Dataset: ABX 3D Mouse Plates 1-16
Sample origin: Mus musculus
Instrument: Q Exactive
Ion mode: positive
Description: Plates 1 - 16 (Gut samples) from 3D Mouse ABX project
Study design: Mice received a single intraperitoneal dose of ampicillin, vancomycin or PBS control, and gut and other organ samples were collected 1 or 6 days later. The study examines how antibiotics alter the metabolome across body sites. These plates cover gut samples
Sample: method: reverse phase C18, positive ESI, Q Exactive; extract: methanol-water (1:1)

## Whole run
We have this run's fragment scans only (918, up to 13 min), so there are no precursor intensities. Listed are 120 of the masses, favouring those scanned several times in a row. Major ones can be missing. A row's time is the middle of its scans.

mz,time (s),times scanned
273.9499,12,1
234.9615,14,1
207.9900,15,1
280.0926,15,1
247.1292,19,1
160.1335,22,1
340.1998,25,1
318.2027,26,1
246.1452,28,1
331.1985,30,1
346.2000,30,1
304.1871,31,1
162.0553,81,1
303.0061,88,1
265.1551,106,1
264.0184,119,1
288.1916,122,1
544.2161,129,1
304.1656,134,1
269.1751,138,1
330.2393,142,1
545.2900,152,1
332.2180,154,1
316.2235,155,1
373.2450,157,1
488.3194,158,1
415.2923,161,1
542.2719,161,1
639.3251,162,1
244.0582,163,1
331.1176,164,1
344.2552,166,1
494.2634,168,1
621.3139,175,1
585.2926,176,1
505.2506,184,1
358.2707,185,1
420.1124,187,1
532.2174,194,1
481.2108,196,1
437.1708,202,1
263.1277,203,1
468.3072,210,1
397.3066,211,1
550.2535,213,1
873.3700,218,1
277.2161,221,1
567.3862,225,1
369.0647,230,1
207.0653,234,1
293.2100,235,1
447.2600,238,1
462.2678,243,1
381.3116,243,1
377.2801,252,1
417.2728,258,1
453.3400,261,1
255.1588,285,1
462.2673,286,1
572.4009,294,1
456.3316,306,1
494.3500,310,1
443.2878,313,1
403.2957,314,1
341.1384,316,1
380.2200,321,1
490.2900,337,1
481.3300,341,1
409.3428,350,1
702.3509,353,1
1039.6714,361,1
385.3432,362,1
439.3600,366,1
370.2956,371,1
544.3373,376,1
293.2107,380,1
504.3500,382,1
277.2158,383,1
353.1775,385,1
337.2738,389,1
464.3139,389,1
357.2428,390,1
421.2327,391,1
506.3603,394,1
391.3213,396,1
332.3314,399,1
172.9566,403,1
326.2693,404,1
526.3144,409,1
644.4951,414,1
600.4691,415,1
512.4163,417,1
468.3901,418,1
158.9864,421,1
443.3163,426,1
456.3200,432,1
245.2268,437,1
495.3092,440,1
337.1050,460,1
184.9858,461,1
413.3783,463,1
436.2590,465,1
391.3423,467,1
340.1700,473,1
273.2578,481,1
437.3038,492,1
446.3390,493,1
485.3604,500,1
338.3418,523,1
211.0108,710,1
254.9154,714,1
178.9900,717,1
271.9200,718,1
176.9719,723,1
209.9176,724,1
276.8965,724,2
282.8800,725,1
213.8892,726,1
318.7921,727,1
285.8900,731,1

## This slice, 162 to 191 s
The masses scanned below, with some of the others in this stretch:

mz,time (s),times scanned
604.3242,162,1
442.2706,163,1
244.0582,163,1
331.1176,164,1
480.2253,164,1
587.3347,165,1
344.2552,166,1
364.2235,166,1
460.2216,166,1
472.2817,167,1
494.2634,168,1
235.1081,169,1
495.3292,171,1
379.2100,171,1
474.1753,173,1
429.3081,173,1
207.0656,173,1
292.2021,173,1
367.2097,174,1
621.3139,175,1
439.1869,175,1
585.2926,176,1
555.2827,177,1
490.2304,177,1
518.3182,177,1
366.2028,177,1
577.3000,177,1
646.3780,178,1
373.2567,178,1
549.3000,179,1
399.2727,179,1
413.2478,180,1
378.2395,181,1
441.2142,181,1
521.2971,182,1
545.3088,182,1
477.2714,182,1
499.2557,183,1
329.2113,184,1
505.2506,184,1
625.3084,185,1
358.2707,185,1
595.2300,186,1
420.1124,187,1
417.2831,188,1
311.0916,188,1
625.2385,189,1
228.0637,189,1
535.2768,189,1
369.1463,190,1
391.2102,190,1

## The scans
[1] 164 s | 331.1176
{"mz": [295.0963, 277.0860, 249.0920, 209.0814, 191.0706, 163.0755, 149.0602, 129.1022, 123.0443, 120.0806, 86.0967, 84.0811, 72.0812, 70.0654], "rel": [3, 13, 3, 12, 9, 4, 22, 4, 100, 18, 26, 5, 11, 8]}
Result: Precursor loses 3 H2O to 277.0860. Small ions: 123.0443 C7H7O2+, 120.0806 C8H10N+, 86.0967 C5H12N+, 72.0812 C4H10N+, 70.0654 C4H8N+. Commonly read as 120.0806 (phenylalanine immonium), 86.0967 (leucine or isoleucine immonium), though other structures fit.

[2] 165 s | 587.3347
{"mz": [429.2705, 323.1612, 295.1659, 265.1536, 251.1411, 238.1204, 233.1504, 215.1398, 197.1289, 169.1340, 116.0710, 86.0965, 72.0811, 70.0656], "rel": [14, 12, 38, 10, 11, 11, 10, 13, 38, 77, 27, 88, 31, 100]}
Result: Small ions: 169.1340 C9H17N2O+, 116.0710 C5H10NO2+, 86.0965 C5H12N+, 72.0811 C4H10N+, 70.0656 C4H8N+. Commonly read as 86.0965 (leucine or isoleucine immonium), 70.0656 (proline immonium), though other structures fit.

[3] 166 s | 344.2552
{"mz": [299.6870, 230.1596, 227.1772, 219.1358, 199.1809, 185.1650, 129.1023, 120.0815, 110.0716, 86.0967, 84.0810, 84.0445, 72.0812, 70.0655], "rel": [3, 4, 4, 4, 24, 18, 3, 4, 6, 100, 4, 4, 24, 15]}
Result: C17H34N3O4+; most likely C17H33N3O4 as [M+H]+. No structure assigned. (p = 0.92).
Peaks: 199.1809 C11H23N2O+; 185.1650 C10H21N2O+; 110.0716 C5H8N3+; 86.0967 C5H12N+; 84.0445 C4H6NO+; 72.0812 C4H10N+; 70.0655 C4H8N+
Chance of each structure for C17H33N3O4 [M+H]+: Val-Ile-Ile, CCC(C)C(NC(=O)C(NC(=O)C(N)C(C)C)C(C)CC)C(=O)O (6%); Val-Ile-Leu, CCC(C)C(NC(=O)C(N)C(C)C)C(=O)NC(CC(C)C)C(=O)O (4%); Val-Leu-Ile, CCC(C)C(NC(=O)C(CC(C)C)NC(=O)C(N)C(C)C)C(=O)O (3%); other (87%)

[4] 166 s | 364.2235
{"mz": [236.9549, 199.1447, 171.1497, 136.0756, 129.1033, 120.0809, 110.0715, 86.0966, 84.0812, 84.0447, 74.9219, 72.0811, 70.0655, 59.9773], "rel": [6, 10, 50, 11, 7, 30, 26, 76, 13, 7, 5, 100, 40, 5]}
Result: C19H30N3O4+; most likely C19H29N3O4 as [M+H]+. No structure assigned. (p = 0.99).
Peaks: 199.1447 C10H19N2O2+; 171.1497 C9H19N2O+; 136.0756 C8H10NO+; 129.1033 C6H13N2O+; 120.0809 C8H10N+; 110.0715 C5H8N3+; 86.0966 C5H12N+; 84.0812 C5H10N+; 84.0447 C4H6NO+; 72.0811 C4H10N+; 70.0655 C4H8N+
Chance of each structure for C19H29N3O4 [M+H]+: Val-Val-Phe, CC(C)C(N)C(=O)NC(C(=O)NC(Cc1ccccc1)C(=O)O)C(C)C (18%); other (82%)

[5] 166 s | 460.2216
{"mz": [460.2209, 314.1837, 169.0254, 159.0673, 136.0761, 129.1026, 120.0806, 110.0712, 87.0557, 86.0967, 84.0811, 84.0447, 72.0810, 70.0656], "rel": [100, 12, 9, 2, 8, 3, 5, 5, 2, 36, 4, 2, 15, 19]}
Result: C25H31N3NaO4+; most likely C25H31N3O4 as [M+Na]+. No structure assigned. (p = 0.75).
Peaks: 460.2209 C25H31N3NaO4+ precursor; 314.1837 C16H25N3NaO2+; 136.0761 C8H10NO+; 129.1026 C6H13N2O+; 120.0806 C8H10N+; 110.0712 C5H8N3+; 87.0557 C3H7N2O+; 86.0967 C5H12N+; 84.0811 C5H10N+; 84.0447 C4H6NO+; 72.0810 C4H10N+; 70.0656 C4H8N+
Chance of each structure for C25H31N3O4 [M+Na]+: Dicoumaroyl Spermidine, O=C(C=Cc1ccc(O)cc1)NCCCCNCCCNC(=O)C=Cc1ccc(O)cc1 (14%); O=C1CC(c2ccc(O)cc2)NCCCN(C(=O)C=Cc2ccc(O)cc2)CCCCN1 (13%); Lunarine, O=C1CCC23C=CC(=O)NCCCCNCCCNC(=O)C=Cc4ccc(c2c4)OC3C1 (8%); other (65%)

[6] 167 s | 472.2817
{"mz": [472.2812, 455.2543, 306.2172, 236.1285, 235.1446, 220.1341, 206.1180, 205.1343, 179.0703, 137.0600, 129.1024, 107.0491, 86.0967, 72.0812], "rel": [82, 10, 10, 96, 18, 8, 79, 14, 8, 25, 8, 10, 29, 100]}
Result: C26H38N3O5+; most likely C26H37N3O5 as [M+H]+. No structure assigned. (p = 0.94).
Peaks: 472.2812 C26H38N3O5+ precursor; 455.2543 C26H35N2O5+; 306.2172 C17H28N3O2+; 236.1285 C13H18NO3+; 235.1446 C13H19N2O2+; 220.1341 C13H18NO2+; 206.1180 C12H16NO2+; 205.1343 C12H17N2O+; 179.0703 C10H11O3+; 137.0600 C8H9O2+; 129.1024 C6H13N2O+; 107.0491 C7H7O+; 86.0967 C5H12N+; 72.0812 C4H10N+
Chance of each structure for C26H37N3O5 [M+H]+: COc1cc(CCC(=O)NCCCN(CCCCN)C(=O)CCc2ccc(O)cc2)ccc1O (in silico) (12%); COc1cc(CCC(=O)N(CCCCN)CCCNC(=O)CCc2ccc(O)cc2)ccc1O (in silico) (5%); other (83%)

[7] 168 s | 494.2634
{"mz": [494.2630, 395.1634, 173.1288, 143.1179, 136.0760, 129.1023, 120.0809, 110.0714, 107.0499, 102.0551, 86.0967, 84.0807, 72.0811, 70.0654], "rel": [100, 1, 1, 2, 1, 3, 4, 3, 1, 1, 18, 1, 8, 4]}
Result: Elutes with scan 6, and together they fit one molecule, C26H37N3O5, as [M+H]+ there and [M+Na]+ here. So this ion is probably C26H37N3NaO5+.
Peaks: 494.2630 C26H37N3NaO5+ precursor; 173.1288 C8H17N2O2+; 143.1179 C7H15N2O+; 136.0760 C8H10NO+; 129.1023 C6H13N2O+; 120.0809 C8H10N+; 110.0714 C5H8N3+; 107.0499 C7H7O+; 102.0551 C4H8NO2+; 86.0967 C5H12N+; 84.0807 C5H10N+; 72.0811 C4H10N+; 70.0654 C4H8N+

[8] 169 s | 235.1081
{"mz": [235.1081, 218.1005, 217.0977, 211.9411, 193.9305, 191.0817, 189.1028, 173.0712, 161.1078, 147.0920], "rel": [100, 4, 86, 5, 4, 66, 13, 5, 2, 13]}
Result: [M+H]+ of C12H14N2O3; best candidate, uncertain: 4-(2-hydroxyethyl)-6,7-dimethyl-1H-quinoxaline-2,3-dione, Cc1cc2[nH]c(=O)c(=O)n(CCO)c2cc1C. (p = 0.56).
Peaks: 235.1081 C12H15N2O3+ precursor; 217.0977 C12H13N2O2+; 191.0817 C10H11N2O2+; 189.1028 C11H13N2O+; 173.0712 C10H9N2O+; 147.0920 C9H11N2+
Chance of each structure for C12H14N2O3 [M+H]+: 4-(2-hydroxyethyl)-6,7-dimethyl-1H-quinoxaline-2,3-dione, Cc1cc2[nH]c(=O)c(=O)n(CCO)c2cc1C (56%); other (44%)

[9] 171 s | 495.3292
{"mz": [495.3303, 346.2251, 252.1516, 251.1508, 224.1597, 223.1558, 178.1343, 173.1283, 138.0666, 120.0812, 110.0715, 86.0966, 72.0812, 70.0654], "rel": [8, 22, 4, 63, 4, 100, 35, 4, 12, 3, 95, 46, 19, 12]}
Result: C24H43N6O5+; most likely C24H42N6O5 as [M+H]+. No structure assigned. (p = 0.86).
Peaks: 495.3303 C24H43N6O5+ precursor; 346.2251 C18H28N5O2+; 251.1508 C12H19N4O2+; 223.1558 C11H19N4O+; 178.1343 C10H16N3+; 138.0666 C6H8N3O+; 110.0715 C5H8N3+; 86.0966 C5H12N+; 72.0812 C4H10N+; 70.0654 C4H8N+

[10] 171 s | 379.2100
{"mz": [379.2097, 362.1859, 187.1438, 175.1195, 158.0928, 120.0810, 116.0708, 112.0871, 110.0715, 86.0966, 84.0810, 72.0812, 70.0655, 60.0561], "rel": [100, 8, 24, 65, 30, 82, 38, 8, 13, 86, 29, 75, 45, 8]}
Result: Small ions: 158.0928 C6H12N3O2+, 120.0810 C8H10N+, 116.0708 C5H10NO2+, 112.0871 C5H10N3+, 110.0715 C5H8N3+, 86.0966 C5H12N+, 84.0810 C5H10N+, 72.0812 C4H10N+, 70.0655 C4H8N+. Commonly read as 120.0810 (phenylalanine immonium), 86.0966 (leucine or isoleucine immonium), 84.0810 (lysine or pipecolate immonium), though other structures fit. Formula candidates: C17H27N6O4+, score 0.16.

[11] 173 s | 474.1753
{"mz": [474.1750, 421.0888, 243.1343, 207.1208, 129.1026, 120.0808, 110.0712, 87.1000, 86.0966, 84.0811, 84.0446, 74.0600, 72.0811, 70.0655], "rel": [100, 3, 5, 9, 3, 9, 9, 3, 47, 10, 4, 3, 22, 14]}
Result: Small ions: 129.1026 C6H13N2O+, 120.0808 C8H10N+, 110.0712 C5H8N3+, 86.0966 C5H12N+, 84.0811 C5H10N+, 84.0446 C4H6NO+, 74.0600 C3H8NO+, 72.0811 C4H10N+, 70.0655 C4H8N+. Commonly read as 120.0808 (phenylalanine immonium), 110.0712 (histidine immonium), 86.0966 (leucine or isoleucine immonium), though other structures fit.

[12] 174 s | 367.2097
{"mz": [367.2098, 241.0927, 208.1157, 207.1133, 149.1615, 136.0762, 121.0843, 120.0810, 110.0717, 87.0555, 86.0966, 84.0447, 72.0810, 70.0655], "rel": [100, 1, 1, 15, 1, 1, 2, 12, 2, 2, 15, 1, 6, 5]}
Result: Small ions: 136.0762 C8H10NO+, 120.0810 C8H10N+, 87.0555 C3H7N2O+, 86.0966 C5H12N+, 84.0447 C4H6NO+, 72.0810 C4H10N+, 70.0655 C4H8N+. Commonly read as 120.0810 (phenylalanine immonium), 86.0966 (leucine or isoleucine immonium), 70.0655 (proline immonium), though other structures fit.

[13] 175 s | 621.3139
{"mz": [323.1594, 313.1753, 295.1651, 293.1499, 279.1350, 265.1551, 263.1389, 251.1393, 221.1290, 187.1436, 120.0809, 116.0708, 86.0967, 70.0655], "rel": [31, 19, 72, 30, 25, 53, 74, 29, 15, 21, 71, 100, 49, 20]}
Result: Ion formula C30H45N4O10+; adduct and structure open. (p = 0.93).
Peaks: 323.1594 C16H23N2O5+; 313.1753 C15H25N2O5+; 295.1651 C15H23N2O4+; 293.1499 C15H21N2O4+; 279.1350 C14H19N2O4+; 265.1551 C14H21N2O3+; 263.1389 C14H19N2O3+; 251.1393 C13H19N2O3+; 221.1290 C12H17N2O2+; 187.1436 C9H19N2O2+; 120.0809 C8H10N+; 116.0708 C5H10NO2+; 86.0967 C5H12N+; 70.0655 C4H8N+

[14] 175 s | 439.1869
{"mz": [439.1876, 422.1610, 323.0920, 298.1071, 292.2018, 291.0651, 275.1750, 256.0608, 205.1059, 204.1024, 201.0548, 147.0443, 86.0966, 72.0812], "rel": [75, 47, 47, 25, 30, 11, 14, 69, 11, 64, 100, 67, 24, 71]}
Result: C24H27N2O6+; most likely C24H26N2O6 as [M+H]+. No structure assigned. A better scan would help confirm this. (p = 0.76).
Peaks: 439.1876 C24H27N2O6+ precursor; 422.1610 C24H24NO6+; 323.0920 C19H15O5+; 298.1071 C17H16NO4+; 291.0651 C18H11O4+; 275.1750 C16H23N2O2+; 256.0608 C14H10NO4+; 204.1024 C12H14NO2+; 201.0548 C12H9O3+; 147.0443 C9H7O2+; 86.0966 C5H12N+; 72.0812 C4H10N+

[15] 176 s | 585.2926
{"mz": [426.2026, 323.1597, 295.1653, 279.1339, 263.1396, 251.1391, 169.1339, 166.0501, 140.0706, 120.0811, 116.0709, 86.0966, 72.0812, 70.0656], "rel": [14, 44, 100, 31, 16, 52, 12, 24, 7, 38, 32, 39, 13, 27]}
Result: Small ions: 169.1339 C9H17N2O+, 120.0811 C8H10N+, 116.0709 C5H10NO2+, 86.0966 C5H12N+, 72.0812 C4H10N+, 70.0656 C4H8N+. Commonly read as 120.0811 (phenylalanine immonium), 86.0966 (leucine or isoleucine immonium), 70.0656 (proline immonium), though other structures fit.

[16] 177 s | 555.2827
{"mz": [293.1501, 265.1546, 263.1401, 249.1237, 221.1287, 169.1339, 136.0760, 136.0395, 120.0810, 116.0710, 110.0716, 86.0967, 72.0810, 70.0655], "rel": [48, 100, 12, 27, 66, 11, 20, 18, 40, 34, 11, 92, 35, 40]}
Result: C29H39N4O7+; most likely C29H38N4O7 as [M+H]+. No structure assigned. (p = 0.89).
Peaks: 293.1501 C15H21N2O4+; 265.1546 C14H21N2O3+; 263.1401 C14H19N2O3+; 249.1237 C13H17N2O3+; 221.1287 C12H17N2O2+; 169.1339 C9H17N2O+; 136.0760 C8H10NO+; 136.0395 C7H6NO2+; 120.0810 C8H10N+; 116.0710 C5H10NO2+; 110.0716 C5H8N3+; 86.0967 C5H12N+; 72.0810 C4H10N+; 70.0655 C4H8N+

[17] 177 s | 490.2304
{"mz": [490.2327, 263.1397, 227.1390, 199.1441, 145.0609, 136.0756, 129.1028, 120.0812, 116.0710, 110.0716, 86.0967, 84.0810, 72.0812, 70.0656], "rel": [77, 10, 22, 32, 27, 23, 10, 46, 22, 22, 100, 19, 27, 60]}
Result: C26H33N3NaO5+; most likely C26H33N3O5 as [M+Na]+. No structure assigned. This ion alone may not settle the call. (p = 0.74).
Peaks: 490.2327 C26H33N3NaO5+ precursor; 263.1397 C14H19N2O3+; 227.1390 C11H19N2O3+; 199.1441 C10H19N2O2+; 145.0609 C5H9N2O3+; 136.0756 C8H10NO+; 129.1028 C6H13N2O+; 120.0812 C8H10N+; 116.0710 C5H10NO2+; 110.0716 C5H8N3+; 86.0967 C5H12N+; 84.0810 C5H10N+; 72.0812 C4H10N+; 70.0656 C4H8N+

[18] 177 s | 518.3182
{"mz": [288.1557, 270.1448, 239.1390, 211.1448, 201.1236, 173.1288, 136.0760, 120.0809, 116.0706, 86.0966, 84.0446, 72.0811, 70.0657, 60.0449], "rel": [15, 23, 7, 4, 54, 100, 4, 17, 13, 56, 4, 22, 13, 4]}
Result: Small ions: 173.1288 C8H17N2O2+, 120.0809 C8H10N+, 116.0706 C5H10NO2+, 86.0966 C5H12N+, 72.0811 C4H10N+, 70.0657 C4H8N+. Commonly read as 120.0809 (phenylalanine immonium), 86.0966 (leucine or isoleucine immonium), though other structures fit.

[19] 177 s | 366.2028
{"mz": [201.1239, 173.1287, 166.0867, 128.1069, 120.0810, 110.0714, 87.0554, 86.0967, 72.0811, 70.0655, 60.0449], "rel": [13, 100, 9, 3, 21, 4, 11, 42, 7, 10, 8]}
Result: [M+H]+ of C18H27N3O5; a weak lead is Ser-Leu-Phe, CC(C)CC(NC(=O)C(N)CO)C(=O)NC(Cc1ccccc1)C(=O)O or something close to it. (p = 0.53).
Peaks: 201.1239 C9H17N2O3+; 173.1287 C8H17N2O2+; 166.0867 C9H12NO2+; 120.0810 C8H10N+; 87.0554 C3H7N2O+; 86.0967 C5H12N+; 72.0811 C4H10N+; 70.0655 C4H8N+; 60.0449 C2H6NO+
Chance of each structure for C18H27N3O5 [M+H]+: Ser-Leu-Phe, CC(C)CC(NC(=O)C(N)CO)C(=O)NC(Cc1ccccc1)C(=O)O (26%); Ser-Ile-Phe, CCC(C)C(NC(=O)C(N)CO)C(=O)NC(Cc1ccccc1)C(=O)O (7%); other (67%)

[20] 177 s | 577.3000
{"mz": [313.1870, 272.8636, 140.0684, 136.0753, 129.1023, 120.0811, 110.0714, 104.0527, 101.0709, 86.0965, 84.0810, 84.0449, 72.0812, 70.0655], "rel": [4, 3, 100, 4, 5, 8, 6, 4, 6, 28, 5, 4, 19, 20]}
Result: Best ion formula, uncertain: C27H41N6O8+. This ion alone may not settle the call.

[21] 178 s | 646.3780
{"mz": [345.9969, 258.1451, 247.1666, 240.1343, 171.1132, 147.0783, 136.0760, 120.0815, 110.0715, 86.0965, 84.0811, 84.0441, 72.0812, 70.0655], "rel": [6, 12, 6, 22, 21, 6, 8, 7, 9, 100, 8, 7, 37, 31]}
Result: Small ions: 171.1132 C8H15N2O2+, 136.0760 C8H10NO+, 120.0815 C8H10N+, 110.0715 C5H8N3+, 86.0965 C5H12N+, 84.0811 C5H10N+, 84.0441 C4H6NO+, 72.0812 C4H10N+, 70.0655 C4H8N+. Commonly read as 86.0965 (leucine or isoleucine immonium), 70.0655 (proline immonium), though other structures fit.

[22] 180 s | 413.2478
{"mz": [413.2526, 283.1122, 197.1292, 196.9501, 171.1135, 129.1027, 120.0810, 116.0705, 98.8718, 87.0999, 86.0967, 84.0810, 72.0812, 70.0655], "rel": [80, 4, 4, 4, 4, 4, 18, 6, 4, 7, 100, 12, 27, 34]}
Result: Small ions: 120.0810 C8H10N+, 116.0705 C5H10NO2+, 86.0967 C5H12N+, 84.0810 C5H10N+, 72.0812 C4H10N+, 70.0655 C4H8N+. Commonly read as 120.0810 (phenylalanine immonium), 86.0967 (leucine or isoleucine immonium), 70.0655 (proline immonium), though other structures fit. Formula candidates: C21H37N2O4S+, score 0.19.

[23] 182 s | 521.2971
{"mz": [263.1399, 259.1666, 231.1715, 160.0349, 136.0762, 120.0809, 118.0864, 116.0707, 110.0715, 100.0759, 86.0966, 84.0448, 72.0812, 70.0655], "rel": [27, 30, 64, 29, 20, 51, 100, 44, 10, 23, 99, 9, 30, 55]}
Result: C26H41N4O7+; most likely C26H40N4O7 as [M+H]+. No structure assigned. (p = 0.96).
Peaks: 263.1399 C14H19N2O3+; 259.1666 C12H23N2O4+; 231.1715 C11H23N2O3+; 160.0349 C4H6N3O4+; 136.0762 C8H10NO+; 120.0809 C8H10N+; 118.0864 C5H12NO2+; 116.0707 C5H10NO2+; 110.0715 C5H8N3+; 100.0759 C5H10NO+; 86.0966 C5H12N+; 84.0448 C4H6NO+; 72.0812 C4H10N+; 70.0655 C4H8N+

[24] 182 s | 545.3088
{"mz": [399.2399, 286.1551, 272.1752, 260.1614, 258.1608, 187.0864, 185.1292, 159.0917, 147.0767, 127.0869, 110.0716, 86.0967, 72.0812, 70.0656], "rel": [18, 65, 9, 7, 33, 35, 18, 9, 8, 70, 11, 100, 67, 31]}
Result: C27H41N6O6+; most likely C27H40N6O6 as [M+H]+. No structure assigned. (p = 0.99).
Peaks: 399.2399 C22H31N4O3+; 286.1551 C16H20N3O2+; 272.1752 C16H22N3O+; 260.1614 C11H22N3O4+; 258.1608 C15H20N3O+; 187.0864 C11H11N2O+; 185.1292 C9H17N2O2+; 159.0917 C10H11N2+; 147.0767 C5H11N2O3+; 127.0869 C6H11N2O+; 110.0716 C5H8N3+; 86.0967 C5H12N+; 72.0812 C4H10N+; 70.0656 C4H8N+

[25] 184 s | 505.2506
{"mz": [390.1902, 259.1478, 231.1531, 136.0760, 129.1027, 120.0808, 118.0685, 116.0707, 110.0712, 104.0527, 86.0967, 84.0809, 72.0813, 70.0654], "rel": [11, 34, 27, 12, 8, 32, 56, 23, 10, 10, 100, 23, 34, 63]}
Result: C22H41N4O5S2+; most likely C22H40N4O5S2 as [M+H]+. No structure assigned. (p = 0.93). Likely class: Carboxylic acids and derivatives.
Peaks: 231.1531 C11H23N2OS+; 136.0760 C8H10NO+; 129.1027 C6H13N2O+; 120.0808 C8H10N+; 118.0685 C5H12NS+; 116.0707 C5H10NO2+; 110.0712 C5H8N3+; 104.0527 C4H10NS+; 86.0967 C5H12N+; 84.0809 C5H10N+; 72.0813 C4H10N+; 70.0654 C4H8N+

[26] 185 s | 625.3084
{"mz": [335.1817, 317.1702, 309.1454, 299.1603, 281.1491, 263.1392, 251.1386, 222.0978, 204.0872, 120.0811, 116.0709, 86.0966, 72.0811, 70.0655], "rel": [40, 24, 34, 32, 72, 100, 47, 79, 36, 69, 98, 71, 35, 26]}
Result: C29H45N4O11+; most likely C29H44N4O11 as [M+H]+. No structure assigned. (p = 0.92).
Peaks: 317.1702 C14H25N2O6+; 309.1454 C15H21N2O5+; 299.1603 C14H23N2O5+; 281.1491 C14H21N2O4+; 263.1392 C14H19N2O3+; 251.1386 C13H19N2O3+; 222.0978 C8H16NO6+; 204.0872 C8H14NO5+; 120.0811 C8H10N+; 116.0709 C5H10NO2+; 86.0966 C5H12N+; 72.0811 C4H10N+; 70.0655 C4H8N+
Chance of each structure for C29H44N4O11 [M+H]+: CCC(C)C(NC(=O)C(CO)NCC(=O)C(O)C(O)C(O)CO)C(=O)NC(Cc1ccccc1)C(=O)N1CCCC1C(=O)O (in silico) (7%); CC(C)CC(NC(=O)C(CO)NCC(=O)C(O)C(O)C(O)CO)C(=O)NC(Cc1ccccc1)C(=O)N1CCCC1C(=O)O (in silico) (5%); other (88%)

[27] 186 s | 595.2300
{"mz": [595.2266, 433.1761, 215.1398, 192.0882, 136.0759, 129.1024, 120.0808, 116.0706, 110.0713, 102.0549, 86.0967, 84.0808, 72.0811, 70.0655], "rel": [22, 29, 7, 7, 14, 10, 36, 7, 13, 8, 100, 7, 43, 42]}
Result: Precursor loses C6H10O5 to 433.1761. Small ions: 136.0759 C8H10NO+, 129.1024 C6H13N2O+, 120.0808 C8H10N+, 116.0706 C5H10NO2+, 110.0713 C5H8N3+, 102.0549 C4H8NO2+, 86.0967 C5H12N+, 84.0808 C5H10N+, 72.0811 C4H10N+, 70.0655 C4H8N+. Commonly read as 120.0808 (phenylalanine immonium), 86.0967 (leucine or isoleucine immonium), 70.0655 (proline immonium), though other structures fit.

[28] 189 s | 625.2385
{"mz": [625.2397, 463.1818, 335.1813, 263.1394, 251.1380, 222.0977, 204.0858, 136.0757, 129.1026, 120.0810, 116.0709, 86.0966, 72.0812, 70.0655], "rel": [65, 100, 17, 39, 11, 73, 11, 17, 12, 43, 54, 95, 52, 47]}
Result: Small ions: 129.1026 C6H13N2O+, 120.0810 C8H10N+, 116.0709 C5H10NO2+, 86.0966 C5H12N+, 72.0812 C4H10N+, 70.0655 C4H8N+. Commonly read as 120.0810 (phenylalanine immonium), 86.0966 (leucine or isoleucine immonium), 70.0655 (proline immonium), though other structures fit.

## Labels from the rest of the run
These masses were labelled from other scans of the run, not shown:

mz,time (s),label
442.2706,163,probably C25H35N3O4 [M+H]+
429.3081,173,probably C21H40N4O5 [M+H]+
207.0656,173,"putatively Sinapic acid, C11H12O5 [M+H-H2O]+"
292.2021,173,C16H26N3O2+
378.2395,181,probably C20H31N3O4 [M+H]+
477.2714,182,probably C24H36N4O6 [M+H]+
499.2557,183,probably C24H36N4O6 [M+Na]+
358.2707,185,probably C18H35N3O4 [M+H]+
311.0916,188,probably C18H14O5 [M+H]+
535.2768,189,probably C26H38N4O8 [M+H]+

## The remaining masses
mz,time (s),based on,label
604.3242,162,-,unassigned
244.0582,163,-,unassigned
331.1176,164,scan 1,unassigned
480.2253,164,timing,probably [M+K]+ of the molecule that gives 442.2706 (C25H35N3O4)
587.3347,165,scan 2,unassigned
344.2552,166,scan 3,probably C17H33N3O4 [M+H]+
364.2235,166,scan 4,probably C19H29N3O4 [M+H]+
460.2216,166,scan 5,probably C25H31N3O4 [M+Na]+
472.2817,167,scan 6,probably C26H37N3O5 [M+H]+
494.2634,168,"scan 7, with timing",probably [M+Na]+ of the molecule that gives 472.2817 (C26H37N3O5)
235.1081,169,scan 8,"tentatively 4-(2-hydroxyethyl)-6,7-dimethyl-1H-quinoxaline-2,3-dione, C12H14N2O3 [M+H]+"
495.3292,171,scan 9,probably C24H42N6O5 [M+H]+
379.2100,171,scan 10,unassigned
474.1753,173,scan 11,unassigned
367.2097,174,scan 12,unassigned
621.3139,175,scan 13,C30H45N4O10+
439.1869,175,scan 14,probably C24H26N2O6 [M+H]+
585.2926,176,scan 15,unassigned
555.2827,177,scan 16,probably C29H38N4O7 [M+H]+
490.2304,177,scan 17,probably C26H33N3O5 [M+Na]+
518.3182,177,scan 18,unassigned
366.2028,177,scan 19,"tentatively Ser-Leu-Phe or an isomer, C18H27N3O5 [M+H]+"
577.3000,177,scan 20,tentatively C27H41N6O8+
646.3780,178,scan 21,unassigned
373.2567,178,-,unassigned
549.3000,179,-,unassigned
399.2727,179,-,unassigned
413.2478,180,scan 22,unassigned
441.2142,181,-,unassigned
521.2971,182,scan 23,probably C26H40N4O7 [M+H]+
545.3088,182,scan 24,probably C27H40N6O6 [M+H]+
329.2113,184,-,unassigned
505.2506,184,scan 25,probably C22H40N4O5S2 [M+H]+
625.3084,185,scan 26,probably C29H44N4O11 [M+H]+
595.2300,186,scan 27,unassigned
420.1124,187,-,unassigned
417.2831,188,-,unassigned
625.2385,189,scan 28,unassigned
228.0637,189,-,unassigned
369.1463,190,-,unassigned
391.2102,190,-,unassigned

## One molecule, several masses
- At 163 s, 2 masses probably come from one molecule, C25H35N3O4: 442.2706 [M+H]+ and 480.2253 [M+K]+.
- At 167 s, 2 masses probably come from one molecule, C26H37N3O5: 472.2817 [M+H]+ and 494.2634 [M+Na]+.